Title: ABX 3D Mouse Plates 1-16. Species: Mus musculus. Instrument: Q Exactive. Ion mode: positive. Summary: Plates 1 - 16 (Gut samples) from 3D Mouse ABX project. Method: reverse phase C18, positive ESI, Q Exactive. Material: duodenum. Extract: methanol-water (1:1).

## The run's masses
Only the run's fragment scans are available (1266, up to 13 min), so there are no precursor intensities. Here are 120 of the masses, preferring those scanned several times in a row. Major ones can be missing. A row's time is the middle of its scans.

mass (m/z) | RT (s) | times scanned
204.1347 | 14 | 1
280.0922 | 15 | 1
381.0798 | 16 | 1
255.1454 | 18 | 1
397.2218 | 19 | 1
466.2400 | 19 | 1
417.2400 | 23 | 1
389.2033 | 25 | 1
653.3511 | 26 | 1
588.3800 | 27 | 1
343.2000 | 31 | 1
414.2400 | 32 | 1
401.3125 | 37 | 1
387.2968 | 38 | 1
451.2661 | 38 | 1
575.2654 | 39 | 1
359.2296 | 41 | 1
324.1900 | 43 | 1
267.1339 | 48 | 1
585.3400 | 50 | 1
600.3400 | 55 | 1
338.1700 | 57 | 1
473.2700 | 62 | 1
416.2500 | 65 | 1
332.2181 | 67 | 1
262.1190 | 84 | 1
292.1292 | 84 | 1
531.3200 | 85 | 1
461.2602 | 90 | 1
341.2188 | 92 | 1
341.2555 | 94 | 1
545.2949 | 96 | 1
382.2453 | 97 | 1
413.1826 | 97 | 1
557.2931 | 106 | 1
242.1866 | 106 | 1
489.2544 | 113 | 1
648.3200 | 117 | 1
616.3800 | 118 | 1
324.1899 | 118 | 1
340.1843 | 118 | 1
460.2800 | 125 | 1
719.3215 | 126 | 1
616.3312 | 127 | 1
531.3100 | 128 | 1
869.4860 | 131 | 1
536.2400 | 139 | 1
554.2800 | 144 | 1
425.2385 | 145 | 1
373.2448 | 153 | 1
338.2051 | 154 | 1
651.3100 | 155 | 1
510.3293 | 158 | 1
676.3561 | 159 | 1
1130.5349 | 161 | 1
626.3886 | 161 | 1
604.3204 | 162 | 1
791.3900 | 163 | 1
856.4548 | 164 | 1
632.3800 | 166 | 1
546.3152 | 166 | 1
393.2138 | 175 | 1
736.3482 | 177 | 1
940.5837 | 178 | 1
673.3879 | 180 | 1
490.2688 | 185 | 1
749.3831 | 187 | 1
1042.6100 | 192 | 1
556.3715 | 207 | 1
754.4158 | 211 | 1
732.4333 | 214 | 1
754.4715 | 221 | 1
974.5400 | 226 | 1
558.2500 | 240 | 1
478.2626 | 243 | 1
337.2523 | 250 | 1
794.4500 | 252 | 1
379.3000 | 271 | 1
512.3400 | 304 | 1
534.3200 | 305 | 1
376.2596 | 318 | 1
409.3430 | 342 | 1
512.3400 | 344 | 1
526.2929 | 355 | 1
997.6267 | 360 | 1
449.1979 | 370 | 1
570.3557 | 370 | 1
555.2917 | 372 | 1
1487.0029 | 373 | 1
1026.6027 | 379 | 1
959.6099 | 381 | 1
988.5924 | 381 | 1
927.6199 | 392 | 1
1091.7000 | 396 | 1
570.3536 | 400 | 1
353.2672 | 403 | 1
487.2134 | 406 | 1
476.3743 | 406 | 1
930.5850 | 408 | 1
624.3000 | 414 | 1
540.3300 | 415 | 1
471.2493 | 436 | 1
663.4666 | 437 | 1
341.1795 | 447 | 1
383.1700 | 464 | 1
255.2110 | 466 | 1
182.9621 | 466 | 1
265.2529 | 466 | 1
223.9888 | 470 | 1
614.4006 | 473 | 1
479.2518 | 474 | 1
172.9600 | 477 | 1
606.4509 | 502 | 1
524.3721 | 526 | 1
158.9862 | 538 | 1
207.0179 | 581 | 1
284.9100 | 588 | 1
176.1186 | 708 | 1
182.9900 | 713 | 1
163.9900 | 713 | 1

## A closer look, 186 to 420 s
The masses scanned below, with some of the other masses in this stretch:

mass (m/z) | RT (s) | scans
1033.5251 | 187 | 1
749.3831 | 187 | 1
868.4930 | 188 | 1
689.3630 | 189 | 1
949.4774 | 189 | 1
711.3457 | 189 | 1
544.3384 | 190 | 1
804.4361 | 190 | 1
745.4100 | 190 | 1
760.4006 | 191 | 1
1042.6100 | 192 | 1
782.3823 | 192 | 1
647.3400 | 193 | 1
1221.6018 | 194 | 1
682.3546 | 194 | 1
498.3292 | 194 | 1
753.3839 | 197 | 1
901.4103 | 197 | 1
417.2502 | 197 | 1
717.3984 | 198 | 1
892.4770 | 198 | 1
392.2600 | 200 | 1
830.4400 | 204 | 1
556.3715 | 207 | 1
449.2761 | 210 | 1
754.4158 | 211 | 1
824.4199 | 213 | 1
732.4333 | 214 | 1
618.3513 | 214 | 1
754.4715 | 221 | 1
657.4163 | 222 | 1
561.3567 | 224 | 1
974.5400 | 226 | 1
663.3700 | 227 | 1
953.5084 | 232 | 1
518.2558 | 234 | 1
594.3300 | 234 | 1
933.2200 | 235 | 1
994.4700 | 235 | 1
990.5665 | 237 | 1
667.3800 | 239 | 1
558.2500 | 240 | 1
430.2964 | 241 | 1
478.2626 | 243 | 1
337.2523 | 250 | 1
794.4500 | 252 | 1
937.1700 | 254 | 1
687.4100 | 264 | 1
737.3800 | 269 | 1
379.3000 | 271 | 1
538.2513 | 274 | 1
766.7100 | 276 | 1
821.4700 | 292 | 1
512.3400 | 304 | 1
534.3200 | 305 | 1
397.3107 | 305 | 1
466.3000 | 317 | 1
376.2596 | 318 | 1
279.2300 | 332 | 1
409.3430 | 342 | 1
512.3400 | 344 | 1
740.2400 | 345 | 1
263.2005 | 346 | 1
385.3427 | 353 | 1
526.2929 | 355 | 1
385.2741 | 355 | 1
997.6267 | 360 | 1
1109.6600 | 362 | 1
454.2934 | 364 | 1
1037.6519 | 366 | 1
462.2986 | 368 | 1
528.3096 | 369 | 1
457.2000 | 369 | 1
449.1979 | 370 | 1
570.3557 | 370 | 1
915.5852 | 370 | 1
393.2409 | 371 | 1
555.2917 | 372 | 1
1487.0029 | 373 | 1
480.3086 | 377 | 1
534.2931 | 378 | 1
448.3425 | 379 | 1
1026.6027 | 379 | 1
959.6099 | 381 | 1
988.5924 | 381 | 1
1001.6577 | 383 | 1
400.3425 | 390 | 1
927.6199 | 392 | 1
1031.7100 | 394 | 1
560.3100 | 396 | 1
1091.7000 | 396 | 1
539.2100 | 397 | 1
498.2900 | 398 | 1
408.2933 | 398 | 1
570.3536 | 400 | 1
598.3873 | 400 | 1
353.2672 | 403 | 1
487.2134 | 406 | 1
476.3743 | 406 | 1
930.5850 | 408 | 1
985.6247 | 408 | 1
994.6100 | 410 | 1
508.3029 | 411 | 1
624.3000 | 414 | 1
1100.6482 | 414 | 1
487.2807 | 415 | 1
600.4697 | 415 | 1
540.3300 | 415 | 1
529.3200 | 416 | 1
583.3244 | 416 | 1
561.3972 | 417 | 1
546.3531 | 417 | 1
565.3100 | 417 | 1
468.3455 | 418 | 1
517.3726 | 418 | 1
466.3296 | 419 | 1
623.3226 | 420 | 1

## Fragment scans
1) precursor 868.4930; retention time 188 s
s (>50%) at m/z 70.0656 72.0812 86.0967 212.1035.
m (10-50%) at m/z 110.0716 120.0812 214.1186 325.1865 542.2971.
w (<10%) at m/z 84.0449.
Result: By mass alone: 120.0812 C8H10N+, 110.0716 C5H8N3+, 86.0967 C5H12N+, 84.0449 C4H6NO+, 72.0812 C4H10N+, 70.0656 C4H8N+. Commonly read as 120.0812 (phenylalanine immonium), 86.0967 (leucine or isoleucine immonium), 70.0656 (proline immonium), though other structures fit. No confident formula. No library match.

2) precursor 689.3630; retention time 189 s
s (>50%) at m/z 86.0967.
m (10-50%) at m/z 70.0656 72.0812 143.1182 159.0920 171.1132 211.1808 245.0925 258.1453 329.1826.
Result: Best ion formula, uncertain: C32H49N8O9+. Confidence 0.59.
Peaks: 258.1453 = C11H20N3O4+ | 245.0925 = C13H13N2O3+ | 211.1808 = C12H23N2O+ | 171.1132 = C8H15N2O2+ | 159.0920 = C10H11N2+ | 143.1182 = C7H15N2O+ | 86.0967 = C5H12N+ | 72.0812 = C4H10N+ | 70.0656 = C4H8N+

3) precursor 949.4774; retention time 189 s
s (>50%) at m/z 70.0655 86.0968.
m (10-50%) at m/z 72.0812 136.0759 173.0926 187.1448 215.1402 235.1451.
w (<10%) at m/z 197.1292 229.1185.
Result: By mass alone: 173.0926 C7H13N2O3+, 136.0759 C8H10NO+, 86.0968 C5H12N+, 72.0812 C4H10N+, 70.0655 C4H8N+. Commonly read as 136.0759 (tyrosine immonium), 86.0968 (leucine or isoleucine immonium), 70.0655 (proline immonium), though other structures fit. No confident formula. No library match.

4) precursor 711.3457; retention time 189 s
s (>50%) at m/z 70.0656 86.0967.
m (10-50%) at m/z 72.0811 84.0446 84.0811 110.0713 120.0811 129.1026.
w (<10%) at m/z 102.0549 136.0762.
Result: By mass alone: 136.0762 C8H10NO+, 120.0811 C8H10N+, 110.0713 C5H8N3+, 102.0549 C4H8NO2+, 86.0967 C5H12N+, 84.0811 C5H10N+, 84.0446 C4H6NO+, 72.0811 C4H10N+, 70.0656 C4H8N+. Commonly read as 120.0811 (phenylalanine immonium), 110.0713 (histidine immonium), 86.0967 (leucine or isoleucine immonium), though other structures fit. No confident formula. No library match.

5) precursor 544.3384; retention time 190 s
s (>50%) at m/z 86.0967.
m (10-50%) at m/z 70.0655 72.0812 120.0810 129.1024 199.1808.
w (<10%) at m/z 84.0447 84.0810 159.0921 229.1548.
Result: By mass alone: 159.0921 C10H11N2+, 120.0810 C8H10N+, 86.0967 C5H12N+, 84.0810 C5H10N+, 84.0447 C4H6NO+, 72.0812 C4H10N+, 70.0655 C4H8N+. Commonly read as 86.0967 (leucine or isoleucine immonium), 70.0655 (proline immonium), though other structures fit. Candidate ion formulas, none certain: C30H46N3O6+, score 0.47. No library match.

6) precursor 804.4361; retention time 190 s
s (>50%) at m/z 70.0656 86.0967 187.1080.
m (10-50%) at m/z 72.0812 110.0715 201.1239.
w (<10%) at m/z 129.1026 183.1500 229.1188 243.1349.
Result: By mass alone: 110.0715 C5H8N3+, 86.0967 C5H12N+, 72.0812 C4H10N+, 70.0656 C4H8N+. Commonly read as 110.0715 (histidine immonium), 86.0967 (leucine or isoleucine immonium), 70.0656 (proline immonium), though other structures fit. No confident formula. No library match.

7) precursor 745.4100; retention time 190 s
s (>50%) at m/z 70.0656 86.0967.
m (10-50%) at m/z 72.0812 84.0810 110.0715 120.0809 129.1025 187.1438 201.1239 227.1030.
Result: By mass alone: 120.0809 C8H10N+, 110.0715 C5H8N3+, 86.0967 C5H12N+, 84.0810 C5H10N+, 72.0812 C4H10N+, 70.0656 C4H8N+. Commonly read as 120.0809 (phenylalanine immonium), 86.0967 (leucine or isoleucine immonium), 84.0810 (lysine or pipecolate immonium), though other structures fit. No confident formula. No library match.

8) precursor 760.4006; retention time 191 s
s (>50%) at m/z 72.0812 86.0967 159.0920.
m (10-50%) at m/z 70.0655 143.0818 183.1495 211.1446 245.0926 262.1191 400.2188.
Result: Ion C35H54N9O10+, likely [M+H]+ of C35H53N9O10; structure open. Confidence 0.77. Class: Polypeptides.
Peaks: 262.1191 = C13H16N3O3+ | 245.0926 = C13H13N2O3+ | 211.1446 = C11H19N2O2+ | 183.1495 = C10H19N2O+ | 159.0920 = C10H11N2+ | 143.0818 = C6H11N2O2+ | 86.0967 = C5H12N+ | 72.0812 = C4H10N+ | 70.0655 = C4H8N+

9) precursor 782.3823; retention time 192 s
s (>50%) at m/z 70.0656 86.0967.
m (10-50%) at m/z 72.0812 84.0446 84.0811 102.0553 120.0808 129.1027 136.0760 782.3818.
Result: Appears at about the same time as scan 8, and together they fit one molecule, C35H53N9O10, as [M+H]+ there and [M+Na]+ here. The ion is then C35H53N9NaO10+.
Peaks: 782.3818 = C35H53N9NaO10+ (precursor) | 136.0760 = C8H10NO+ | 120.0808 = C8H10N+ | 102.0553 = C4H8NO2+ | 86.0967 = C5H12N+ | 84.0811 = C5H10N+ | 84.0446 = C4H6NO+ | 72.0812 = C4H10N+ | 70.0656 = C4H8N+

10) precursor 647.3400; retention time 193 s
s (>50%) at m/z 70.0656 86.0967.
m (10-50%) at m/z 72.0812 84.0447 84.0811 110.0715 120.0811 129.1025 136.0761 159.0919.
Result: Best ion formula, uncertain: C31H47N6O9+. Another ion of the same compound would help confirm this. Confidence 0.66.
Peaks: 159.0919 = C10H11N2+ | 136.0761 = C8H10NO+ | 120.0811 = C8H10N+ | 110.0715 = C5H8N3+ | 86.0967 = C5H12N+ | 84.0811 = C5H10N+ | 84.0447 = C4H6NO+ | 72.0812 = C4H10N+ | 70.0656 = C4H8N+

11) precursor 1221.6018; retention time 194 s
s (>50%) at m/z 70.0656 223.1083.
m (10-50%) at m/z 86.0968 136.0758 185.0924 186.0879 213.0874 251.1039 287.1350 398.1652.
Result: By mass alone: 136.0758 C8H10NO+, 86.0968 C5H12N+, 70.0656 C4H8N+. Commonly read as 136.0758 (tyrosine immonium), 86.0968 (leucine or isoleucine immonium), 70.0656 (proline immonium), though other structures fit. No confident formula. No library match.

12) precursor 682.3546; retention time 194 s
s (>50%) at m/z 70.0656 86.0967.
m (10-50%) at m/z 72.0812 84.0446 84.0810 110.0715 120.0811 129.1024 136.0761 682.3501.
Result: Ion C32H49N7NaO8+, likely [M+Na]+ of C32H49N7O8; structure open. Another ion of the same compound would help confirm this. Confidence 0.80.
Peaks: 682.3501 = C32H49N7NaO8+ (precursor) | 136.0761 = C8H10NO+ | 120.0811 = C8H10N+ | 110.0715 = C5H8N3+ | 86.0967 = C5H12N+ | 84.0810 = C5H10N+ | 84.0446 = C4H6NO+ | 72.0812 = C4H10N+ | 70.0656 = C4H8N+

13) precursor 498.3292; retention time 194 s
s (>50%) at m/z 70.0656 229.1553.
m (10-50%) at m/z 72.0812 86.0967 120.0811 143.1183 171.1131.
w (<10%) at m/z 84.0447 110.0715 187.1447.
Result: [M+H]+ of C24H43N5O6; a weak lead is CCC(C)C(N)C(=O)NC(C(=O)N1CCCC1C(=O)NC(C(=O)NC(C)C(=O)O)C(C)C)C(C)C or something close to it. Confidence 0.51. Class: Polypeptides.
Peaks: 229.1553 = C11H21N2O3+ | 187.1447 = C9H19N2O2+ | 171.1131 = C8H15N2O2+ | 143.1183 = C7H15N2O+ | 120.0811 = C8H10N+ | 110.0715 = C5H8N3+ | 86.0967 = C5H12N+ | 84.0447 = C4H6NO+ | 72.0812 = C4H10N+ | 70.0656 = C4H8N+

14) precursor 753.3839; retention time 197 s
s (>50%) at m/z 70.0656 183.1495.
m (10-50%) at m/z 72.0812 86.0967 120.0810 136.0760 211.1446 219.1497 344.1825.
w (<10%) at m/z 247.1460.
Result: Ion C38H53N6O10+, likely [M+H]+ of C38H52N6O10; structure open. Confidence 0.87.
Peaks: 344.1825 = C15H26N3O6+ | 219.1497 = C13H19N2O+ | 211.1446 = C11H19N2O2+ | 183.1495 = C10H19N2O+ | 136.0760 = C8H10NO+ | 120.0810 = C8H10N+ | 86.0967 = C5H12N+ | 72.0812 = C4H10N+ | 70.0656 = C4H8N+

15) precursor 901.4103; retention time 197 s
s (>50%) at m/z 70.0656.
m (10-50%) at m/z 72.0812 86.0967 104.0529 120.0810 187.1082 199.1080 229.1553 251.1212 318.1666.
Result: Best ion formula, uncertain: C42H61N8O12S+. Confidence 0.69.
Peaks: 318.1666 = C13H24N3O6+ | 229.1553 = C11H21N2O3+ | 187.1082 = C8H15N2O3+ | 120.0810 = C8H10N+ | 104.0529 = C4H10NS+ | 86.0967 = C5H12N+ | 72.0812 = C4H10N+ | 70.0656 = C4H8N+
Possible structures for C42H60N8O12S [M+H]+ (probability): CSCCC(N)C(=O)NC(Cc1ccccc1)C(=O)NC(C)C(=O)NC(CO)C(=O)NC(Cc1ccccc1)C(=O)N1CCCC1C(=O)NC(C(=O)NC(C(=O)O)C(C)O)C(C)O (in silico) 0.12 | other 0.88

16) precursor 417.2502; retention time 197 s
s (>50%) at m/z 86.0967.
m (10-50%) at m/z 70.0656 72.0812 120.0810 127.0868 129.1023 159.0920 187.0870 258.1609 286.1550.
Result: [M+H]+ of C22H32N4O4; a weak lead is CC(C)CC(NC(=O)C(N)C(C)C)C(=O)NC(Cc1c[nH]c2ccccc12)C(=O)O or something close to it. Confidence 0.52. Class: Polypeptides.
Peaks: 286.1550 = C16H20N3O2+ | 258.1609 = C15H20N3O+ | 187.0870 = C11H11N2O+ | 159.0920 = C10H11N2+ | 127.0868 = C6H11N2O+ | 120.0810 = C8H10N+ | 86.0967 = C5H12N+ | 72.0812 = C4H10N+ | 70.0656 = C4H8N+
Possible structures for C22H32N4O4 [M+H]+ (probability): CC(C)CC(NC(=O)C(N)C(C)C)C(=O)NC(Cc1c[nH]c2ccccc12)C(=O)O 0.14 | CCC(C)C(NC(=O)C(N)C(C)C)C(=O)NC(Cc1c[nH]c2ccccc12)C(=O)O 0.05 | other 0.81

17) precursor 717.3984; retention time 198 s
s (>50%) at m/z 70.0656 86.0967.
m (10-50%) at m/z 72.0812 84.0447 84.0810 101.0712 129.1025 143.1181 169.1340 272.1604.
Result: By mass alone: 169.1340 C9H17N2O+, 143.1181 C7H15N2O+, 101.0712 C4H9N2O+, 86.0967 C5H12N+, 84.0810 C5H10N+, 84.0447 C4H6NO+, 72.0812 C4H10N+, 70.0656 C4H8N+. Commonly read as 86.0967 (leucine or isoleucine immonium), 84.0810 (lysine or pipecolate immonium), 84.0447 (glutamate or glutamine fragment), though other structures fit. No confident formula. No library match.

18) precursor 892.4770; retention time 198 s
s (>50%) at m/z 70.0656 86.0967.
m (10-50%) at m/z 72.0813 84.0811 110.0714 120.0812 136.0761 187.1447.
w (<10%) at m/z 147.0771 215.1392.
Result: By mass alone: 147.0771 C5H11N2O3+, 136.0761 C8H10NO+, 120.0812 C8H10N+, 110.0714 C5H8N3+, 86.0967 C5H12N+, 84.0811 C5H10N+, 72.0813 C4H10N+, 70.0656 C4H8N+. Commonly read as 136.0761 (tyrosine immonium), 120.0812 (phenylalanine immonium), 110.0714 (histidine immonium), though other structures fit. No confident formula. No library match.

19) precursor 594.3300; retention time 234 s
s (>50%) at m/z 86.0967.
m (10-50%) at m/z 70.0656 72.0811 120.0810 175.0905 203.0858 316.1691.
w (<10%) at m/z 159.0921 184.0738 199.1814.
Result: Ion formula C29H48N5O6S+; adduct and structure open. Confidence 0.99.
Peaks: 199.1814 = C11H23N2O+ | 175.0905 = C7H15N2OS+ | 159.0921 = C10H11N2+ | 120.0810 = C8H10N+ | 86.0967 = C5H12N+ | 72.0811 = C4H10N+ | 70.0656 = C4H8N+

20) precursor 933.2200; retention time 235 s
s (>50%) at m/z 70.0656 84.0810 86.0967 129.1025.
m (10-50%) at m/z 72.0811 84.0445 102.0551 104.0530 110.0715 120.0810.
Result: By mass alone: 120.0810 C8H10N+, 110.0715 C5H8N3+, 102.0551 C4H8NO2+, 86.0967 C5H12N+, 84.0810 C5H10N+, 84.0445 C4H6NO+, 72.0811 C4H10N+, 70.0656 C4H8N+. Commonly read as 120.0810 (phenylalanine immonium), 110.0715 (histidine immonium), 86.0967 (leucine or isoleucine immonium), though other structures fit. No confident formula. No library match.

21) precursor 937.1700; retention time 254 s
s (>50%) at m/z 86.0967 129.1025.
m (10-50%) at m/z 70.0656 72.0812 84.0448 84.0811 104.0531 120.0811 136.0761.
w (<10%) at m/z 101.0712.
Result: By mass alone: 136.0761 C8H10NO+, 120.0811 C8H10N+, 101.0712 C4H9N2O+, 86.0967 C5H12N+, 84.0811 C5H10N+, 84.0448 C4H6NO+, 72.0812 C4H10N+, 70.0656 C4H8N+. Commonly read as 136.0761 (tyrosine immonium), 120.0811 (phenylalanine immonium), 86.0967 (leucine or isoleucine immonium), though other structures fit. No confident formula. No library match.

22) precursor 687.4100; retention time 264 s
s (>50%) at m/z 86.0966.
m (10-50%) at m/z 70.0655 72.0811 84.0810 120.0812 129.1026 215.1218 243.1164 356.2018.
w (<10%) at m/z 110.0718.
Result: By mass alone: 120.0812 C8H10N+, 86.0966 C5H12N+, 84.0810 C5H10N+, 72.0811 C4H10N+, 70.0655 C4H8N+. Commonly read as 86.0966 (leucine or isoleucine immonium), 84.0810 (lysine or pipecolate immonium), 70.0655 (proline immonium), though other structures fit. No confident formula. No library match.

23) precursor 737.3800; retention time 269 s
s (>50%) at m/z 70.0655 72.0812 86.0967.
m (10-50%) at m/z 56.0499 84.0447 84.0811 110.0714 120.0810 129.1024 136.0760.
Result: By mass alone: 136.0760 C8H10NO+, 120.0810 C8H10N+, 110.0714 C5H8N3+, 86.0967 C5H12N+, 84.0811 C5H10N+, 84.0447 C4H6NO+, 72.0812 C4H10N+, 70.0655 C4H8N+, 56.0499 C3H6N+. Commonly read as 136.0760 (tyrosine immonium), 120.0810 (phenylalanine immonium), 110.0714 (histidine immonium), though other structures fit. No confident formula. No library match.

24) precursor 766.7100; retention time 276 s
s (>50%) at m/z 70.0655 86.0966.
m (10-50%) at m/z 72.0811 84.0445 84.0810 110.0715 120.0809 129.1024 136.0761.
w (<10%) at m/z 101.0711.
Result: By mass alone: 136.0761 C8H10NO+, 120.0809 C8H10N+, 110.0715 C5H8N3+, 101.0711 C4H9N2O+, 86.0966 C5H12N+, 84.0810 C5H10N+, 84.0445 C4H6NO+, 72.0811 C4H10N+, 70.0655 C4H8N+. Commonly read as 136.0761 (tyrosine immonium), 120.0809 (phenylalanine immonium), 110.0715 (histidine immonium), though other structures fit. No confident formula. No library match.

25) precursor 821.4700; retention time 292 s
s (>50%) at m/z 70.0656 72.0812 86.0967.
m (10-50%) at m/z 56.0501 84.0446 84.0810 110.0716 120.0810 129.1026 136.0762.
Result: By mass alone: 136.0762 C8H10NO+, 120.0810 C8H10N+, 110.0716 C5H8N3+, 86.0967 C5H12N+, 84.0810 C5H10N+, 84.0446 C4H6NO+, 72.0812 C4H10N+, 70.0656 C4H8N+, 56.0501 C3H6N+. Commonly read as 136.0762 (tyrosine immonium), 120.0810 (phenylalanine immonium), 110.0716 (histidine immonium), though other structures fit. No confident formula. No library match.

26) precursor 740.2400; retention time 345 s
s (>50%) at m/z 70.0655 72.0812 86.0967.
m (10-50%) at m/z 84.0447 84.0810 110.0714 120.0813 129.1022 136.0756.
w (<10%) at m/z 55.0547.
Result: By mass alone: 136.0756 C8H10NO+, 120.0813 C8H10N+, 110.0714 C5H8N3+, 86.0967 C5H12N+, 84.0810 C5H10N+, 84.0447 C4H6NO+, 72.0812 C4H10N+, 70.0655 C4H8N+, 55.0547 C4H7+. Commonly read as 136.0756 (tyrosine immonium), 120.0813 (phenylalanine immonium), 110.0714 (histidine immonium), though other structures fit. No confident formula. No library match.

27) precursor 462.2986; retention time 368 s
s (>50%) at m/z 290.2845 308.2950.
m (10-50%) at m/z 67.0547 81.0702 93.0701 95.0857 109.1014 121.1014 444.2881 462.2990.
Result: Ion formula C23H45NO6P+; adduct and structure open. Confidence 0.96. Class: Glycerophospholipids.
Peaks: 462.2990 = C23H45NO6P+ (precursor) | 444.2881 = C23H43NO5P+ (loss of H2O) | 308.2950 = C20H38NO+ | 290.2845 = C20H36N+ | 121.1014 = C9H13+ | 109.1014 = C8H13+ | 95.0857 = C7H11+ | 93.0701 = C7H9+ | 81.0702 = C6H9+ | 67.0547 = C5H7+

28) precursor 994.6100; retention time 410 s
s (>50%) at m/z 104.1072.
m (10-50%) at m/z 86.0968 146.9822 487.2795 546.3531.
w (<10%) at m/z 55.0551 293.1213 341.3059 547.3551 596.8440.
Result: By mass alone: 104.1072 C5H14NO+, 86.0968 C5H12N+. Commonly read as 104.1072 (choline), 86.0968 (leucine or isoleucine immonium), though other structures fit. No confident formula. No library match.

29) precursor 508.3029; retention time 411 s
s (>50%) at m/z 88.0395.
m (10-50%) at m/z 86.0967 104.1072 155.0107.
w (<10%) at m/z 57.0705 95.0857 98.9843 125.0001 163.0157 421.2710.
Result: Best ion formula, uncertain: C24H47NO8P+. Confidence 0.81. Class: Glycerophospholipids.
Peaks: 163.0157 = C5H8O4P+ | 155.0107 = C3H8O5P+ | 125.0001 = C2H6O4P+ | 104.1072 = C5H14NO+ | 98.9843 = H4O4P+ | 95.0857 = C7H11+ | 88.0395 = C3H6NO2+ | 86.0967 = C5H12N+ | 57.0705 = C4H9+

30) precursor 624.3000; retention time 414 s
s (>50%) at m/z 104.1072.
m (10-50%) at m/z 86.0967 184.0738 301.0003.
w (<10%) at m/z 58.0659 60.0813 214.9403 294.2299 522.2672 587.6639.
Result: By mass alone: 104.1072 C5H14NO+, 86.0967 C5H12N+, 60.0813 C3H10N+, 58.0659 C3H8N+. Commonly read as 104.1072 (choline), though other structures fit. No confident formula. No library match.

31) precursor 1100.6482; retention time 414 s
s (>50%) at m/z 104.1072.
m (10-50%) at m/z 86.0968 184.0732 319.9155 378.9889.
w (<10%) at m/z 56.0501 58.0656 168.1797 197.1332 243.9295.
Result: By mass alone: 104.1072 C5H14NO+, 86.0968 C5H12N+. Commonly read as 104.1072 (choline), though other structures fit. No confident formula. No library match.

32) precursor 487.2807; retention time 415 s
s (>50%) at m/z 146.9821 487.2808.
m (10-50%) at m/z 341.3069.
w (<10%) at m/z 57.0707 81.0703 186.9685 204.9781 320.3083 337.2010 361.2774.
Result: Best ion formula, uncertain: C23H45NaO7P+. Confidence 0.57.
Peaks: 487.2808 = C23H45NaO7P+ (precursor) | 341.3069 = C21H41O3+ | 146.9821 = C2H5NaO4P+ | 81.0703 = C6H9+ | 57.0707 = C4H9+
Possible structures for C23H45O7P [M+Na]+ (probability): CCCCCCCCCCCCCCCCCC(=O)OCC(O)COP1(=O)OCCO1 (in silico) 0.14 | other 0.86

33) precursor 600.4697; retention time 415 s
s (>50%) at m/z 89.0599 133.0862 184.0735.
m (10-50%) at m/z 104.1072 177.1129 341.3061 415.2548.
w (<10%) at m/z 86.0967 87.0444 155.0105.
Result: By mass alone: 133.0862 C6H13O3+, 104.1072 C5H14NO+, 89.0599 C4H9O2+, 87.0444 C4H7O2+. Commonly read as 133.0862 (polyethylene glycol unit), 104.1072 (choline), 89.0599 (polyethylene glycol unit), though other structures fit. No confident formula. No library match.

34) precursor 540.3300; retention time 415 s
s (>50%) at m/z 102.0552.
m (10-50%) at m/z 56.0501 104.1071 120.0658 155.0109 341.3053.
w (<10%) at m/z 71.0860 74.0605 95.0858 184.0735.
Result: Ion C25H51NO9P+, likely [M+H]+ of C25H50NO9P; structure open. Confidence 0.99. Class: Glycerophospholipids.
Peaks: 341.3053 = C21H41O3+ | 184.0735 = C5H15NO4P+ | 155.0109 = C3H8O5P+ | 120.0658 = C4H10NO3+ | 104.1071 = C5H14NO+ | 102.0552 = C4H8NO2+ | 74.0605 = C3H8NO+ | 56.0501 = C3H6N+
Possible structures for C25H50NO9P [M+H]+ (probability): CCCCCCCCCCCCCCCCCC(=O)OCC(O)COP(=O)(O)OC(C)C(N)C(=O)O 0.28 | CCCCCCCCCCCCCCCCCC(=O)OCC(O)COP(=O)(O)OCC(NC)C(=O)O 0.09 | CCCCCCCCCCCCCCCCCC(=O)OCC(O)COP(=O)(O)OCC(N)C(=O)OC 0.03 | other 0.60

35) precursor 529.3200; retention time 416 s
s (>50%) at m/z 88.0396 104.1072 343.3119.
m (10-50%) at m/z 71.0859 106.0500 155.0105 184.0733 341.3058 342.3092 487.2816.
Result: By mass alone: 106.0500 C3H8NO3+, 104.1072 C5H14NO+, 88.0396 C3H6NO2+, 71.0859 C5H11+. Commonly read as 104.1072 (choline), though other structures fit. No confident formula. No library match.

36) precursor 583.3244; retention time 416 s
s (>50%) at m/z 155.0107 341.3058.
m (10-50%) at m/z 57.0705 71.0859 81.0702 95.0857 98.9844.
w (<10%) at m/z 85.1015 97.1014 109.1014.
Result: Likely the lipid LPI 18:0 (C27H53O12P, [M+H-H2O]+). Confidence 0.84.
Peaks: 341.3058 = C21H41O3+ | 155.0107 = C3H8O5P+ | 109.1014 = C8H13+ | 98.9844 = H4O4P+ | 97.1014 = C7H13+ | 95.0857 = C7H11+ | 85.1015 = C6H13+ | 81.0702 = C6H9+ | 71.0859 = C5H11+ | 57.0705 = C4H9+

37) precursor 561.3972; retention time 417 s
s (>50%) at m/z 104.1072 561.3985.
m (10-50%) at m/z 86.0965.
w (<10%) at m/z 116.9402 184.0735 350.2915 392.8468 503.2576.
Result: By mass alone: 104.1072 C5H14NO+, 86.0965 C5H12N+. Commonly read as 104.1072 (choline), though other structures fit. No confident formula. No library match.

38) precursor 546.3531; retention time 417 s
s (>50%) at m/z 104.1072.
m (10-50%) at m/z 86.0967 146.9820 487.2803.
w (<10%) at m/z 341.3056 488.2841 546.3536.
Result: Ion C26H54NNaO7P+, likely [M+Na]+ of C26H54NO7P; structure open. Confidence 0.99. Class: Glycerophospholipids.
Peaks: 546.3536 = C26H54NNaO7P+ (precursor) | 487.2803 = C23H45NaO7P+ (loss of C3H9N) | 341.3056 = C21H41O3+ | 146.9820 = C2H5NaO4P+ | 104.1072 = C5H14NO+ | 86.0967 = C5H12N+

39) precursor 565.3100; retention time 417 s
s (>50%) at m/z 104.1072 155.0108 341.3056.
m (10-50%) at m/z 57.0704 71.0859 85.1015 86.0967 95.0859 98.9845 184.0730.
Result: By mass alone: 104.1072 C5H14NO+, 95.0859 C7H11+, 86.0967 C5H12N+, 85.1015 C6H13+, 71.0859 C5H11+, 57.0704 C4H9+. Commonly read as 104.1072 (choline), though other structures fit. No confident formula. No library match.

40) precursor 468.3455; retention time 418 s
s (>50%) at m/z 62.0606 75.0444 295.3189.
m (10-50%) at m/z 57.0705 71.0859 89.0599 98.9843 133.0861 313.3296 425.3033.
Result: Tentatively the lipid LPE O-18:0 (C23H50NO6P, [M+H]+). Confidence 0.70.
Peaks: 425.3033 = C21H46O6P+ (loss of C2H5N) | 98.9843 = H4O4P+ | 75.0444 = C3H7O2+ | 71.0859 = C5H11+ | 62.0606 = C2H8NO+ | 57.0705 = C4H9+

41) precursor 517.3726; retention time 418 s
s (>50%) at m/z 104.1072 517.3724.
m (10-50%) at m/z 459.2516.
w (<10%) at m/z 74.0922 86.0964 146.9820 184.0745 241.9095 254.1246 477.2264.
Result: By mass alone: 104.1072 C5H14NO+, 86.0964 C5H12N+. Commonly read as 104.1072 (choline), though other structures fit. No confident formula. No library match.

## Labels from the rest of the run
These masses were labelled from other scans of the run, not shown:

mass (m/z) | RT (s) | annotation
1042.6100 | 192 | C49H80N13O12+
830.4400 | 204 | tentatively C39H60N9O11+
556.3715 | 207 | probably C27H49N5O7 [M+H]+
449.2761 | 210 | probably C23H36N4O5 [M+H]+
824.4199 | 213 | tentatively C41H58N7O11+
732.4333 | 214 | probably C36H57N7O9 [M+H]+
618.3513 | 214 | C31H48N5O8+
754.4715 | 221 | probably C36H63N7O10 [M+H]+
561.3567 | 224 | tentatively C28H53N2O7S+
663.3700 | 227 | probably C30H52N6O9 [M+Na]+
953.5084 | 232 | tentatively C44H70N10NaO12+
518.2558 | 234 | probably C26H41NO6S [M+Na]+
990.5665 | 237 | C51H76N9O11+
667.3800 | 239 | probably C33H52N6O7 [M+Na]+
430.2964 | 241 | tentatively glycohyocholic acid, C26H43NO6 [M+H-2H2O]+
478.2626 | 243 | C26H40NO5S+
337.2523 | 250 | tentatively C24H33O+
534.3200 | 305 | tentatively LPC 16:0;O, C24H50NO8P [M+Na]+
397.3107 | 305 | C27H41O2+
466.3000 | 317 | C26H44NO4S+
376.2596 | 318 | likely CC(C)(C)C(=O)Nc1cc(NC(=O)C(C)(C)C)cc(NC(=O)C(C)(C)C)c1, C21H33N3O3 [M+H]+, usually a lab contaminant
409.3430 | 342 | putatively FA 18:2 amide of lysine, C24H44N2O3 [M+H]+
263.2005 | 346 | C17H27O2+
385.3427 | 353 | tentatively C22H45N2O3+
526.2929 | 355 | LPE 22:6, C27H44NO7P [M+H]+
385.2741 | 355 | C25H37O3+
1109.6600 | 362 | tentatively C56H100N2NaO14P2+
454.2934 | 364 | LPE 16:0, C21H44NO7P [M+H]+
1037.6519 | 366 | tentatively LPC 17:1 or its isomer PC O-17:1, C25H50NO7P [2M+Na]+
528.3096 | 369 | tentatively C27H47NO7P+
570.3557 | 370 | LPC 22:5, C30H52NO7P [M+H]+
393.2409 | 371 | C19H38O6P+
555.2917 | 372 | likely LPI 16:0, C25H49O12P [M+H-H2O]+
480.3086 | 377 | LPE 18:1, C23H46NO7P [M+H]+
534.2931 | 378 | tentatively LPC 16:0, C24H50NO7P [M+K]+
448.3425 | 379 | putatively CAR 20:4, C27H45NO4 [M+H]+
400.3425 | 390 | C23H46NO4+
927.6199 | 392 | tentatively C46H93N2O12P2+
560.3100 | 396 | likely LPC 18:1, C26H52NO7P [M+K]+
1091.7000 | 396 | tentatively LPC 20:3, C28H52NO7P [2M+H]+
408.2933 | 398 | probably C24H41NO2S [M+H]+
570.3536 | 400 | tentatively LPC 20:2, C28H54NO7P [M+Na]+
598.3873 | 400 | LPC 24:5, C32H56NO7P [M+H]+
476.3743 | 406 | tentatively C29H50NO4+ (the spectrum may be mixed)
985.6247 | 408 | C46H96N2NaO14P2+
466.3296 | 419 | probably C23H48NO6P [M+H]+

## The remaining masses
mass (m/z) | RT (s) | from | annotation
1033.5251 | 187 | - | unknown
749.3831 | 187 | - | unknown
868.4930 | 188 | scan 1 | unknown
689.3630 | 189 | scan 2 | tentatively C32H49N8O9+
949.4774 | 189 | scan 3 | unknown
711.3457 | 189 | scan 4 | unknown
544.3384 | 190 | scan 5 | unknown
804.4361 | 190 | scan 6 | unknown
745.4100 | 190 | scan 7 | unknown
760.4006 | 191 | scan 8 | probably C35H53N9O10 [M+H]+
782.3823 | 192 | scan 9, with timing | probably [M+Na]+ of the molecule that gives 760.4006 (C35H53N9O10)
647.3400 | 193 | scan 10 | tentatively C31H47N6O9+
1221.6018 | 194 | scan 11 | unknown
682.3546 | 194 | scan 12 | probably C32H49N7O8 [M+Na]+
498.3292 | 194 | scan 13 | tentatively CCC(C)C(N)C(=O)NC(C(=O)N1CCCC1C(=O)NC(C(=O)NC(C)C(=O)O)C(C)C)C(C)C or an isomer, C24H43N5O6 [M+H]+
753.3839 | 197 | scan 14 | probably C38H52N6O10 [M+H]+
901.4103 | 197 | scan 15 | tentatively C42H61N8O12S+
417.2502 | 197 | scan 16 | tentatively CC(C)CC(NC(=O)C(N)C(C)C)C(=O)NC(Cc1c[nH]c2ccccc12)C(=O)O or an isomer, C22H32N4O4 [M+H]+
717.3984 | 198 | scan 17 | unknown
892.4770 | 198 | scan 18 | unknown
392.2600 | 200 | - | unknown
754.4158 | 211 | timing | probably [M+Na]+ of the molecule that gives 732.4333 (C36H57N7O9)
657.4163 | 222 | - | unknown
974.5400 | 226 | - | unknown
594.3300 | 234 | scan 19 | C29H48N5O6S+
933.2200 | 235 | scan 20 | unknown
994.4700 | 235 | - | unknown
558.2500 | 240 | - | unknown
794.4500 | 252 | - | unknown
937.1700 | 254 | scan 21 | unknown
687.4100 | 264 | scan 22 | unknown
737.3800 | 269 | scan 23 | unknown
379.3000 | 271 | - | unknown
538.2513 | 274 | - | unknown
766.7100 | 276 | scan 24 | unknown
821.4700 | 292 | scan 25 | unknown
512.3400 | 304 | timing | probably [M+H]+ of the molecule that gives 534.3200 (tentatively LPC 16:0;O)
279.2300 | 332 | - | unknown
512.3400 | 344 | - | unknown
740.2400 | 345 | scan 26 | unknown
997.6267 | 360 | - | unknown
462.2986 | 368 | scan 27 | C23H45NO6P+
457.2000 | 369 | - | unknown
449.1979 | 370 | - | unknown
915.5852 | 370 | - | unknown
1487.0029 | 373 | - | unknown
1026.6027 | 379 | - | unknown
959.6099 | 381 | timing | probably [2M+H]+ of the molecule that gives 480.3086 (LPE 18:1)
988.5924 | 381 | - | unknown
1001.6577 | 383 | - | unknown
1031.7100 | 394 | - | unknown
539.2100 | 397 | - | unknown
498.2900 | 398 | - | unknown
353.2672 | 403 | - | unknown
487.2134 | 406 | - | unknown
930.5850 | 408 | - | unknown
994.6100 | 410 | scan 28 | unknown
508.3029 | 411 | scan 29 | tentatively C24H47NO8P+
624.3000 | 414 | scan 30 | unknown
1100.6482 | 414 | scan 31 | unknown
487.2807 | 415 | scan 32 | tentatively C23H45NaO7P+
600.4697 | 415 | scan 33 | unknown
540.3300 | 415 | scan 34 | probably C25H50NO9P [M+H]+
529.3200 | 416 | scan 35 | unknown
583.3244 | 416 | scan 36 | likely LPI 18:0, C27H53O12P [M+H-H2O]+
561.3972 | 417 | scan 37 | unknown
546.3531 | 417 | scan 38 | probably C26H54NO7P [M+Na]+
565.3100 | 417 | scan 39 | unknown
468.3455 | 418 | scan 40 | tentatively LPE O-18:0, C23H50NO6P [M+H]+
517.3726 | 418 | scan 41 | unknown
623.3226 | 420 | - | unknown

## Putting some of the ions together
- At 191 s, 2 masses probably come from one molecule, C35H53N9O10: 760.4006 [M+H]+ and 782.3823 [M+Na]+.
- At 214 s, 2 masses probably come from one molecule, C36H57N7O9: 732.4333 [M+H]+ and 754.4158 [M+Na]+.
- At 305 s, 2 masses probably come from one molecule, tentatively LPC 16:0;O (C24H50NO8P): 534.3200 [M+Na]+ and 512.3400 [M+H]+.
- At 377 s, 2 masses probably come from one molecule, LPE 18:1 (C23H46NO7P): 480.3086 [M+H]+ and 959.6099 [2M+H]+.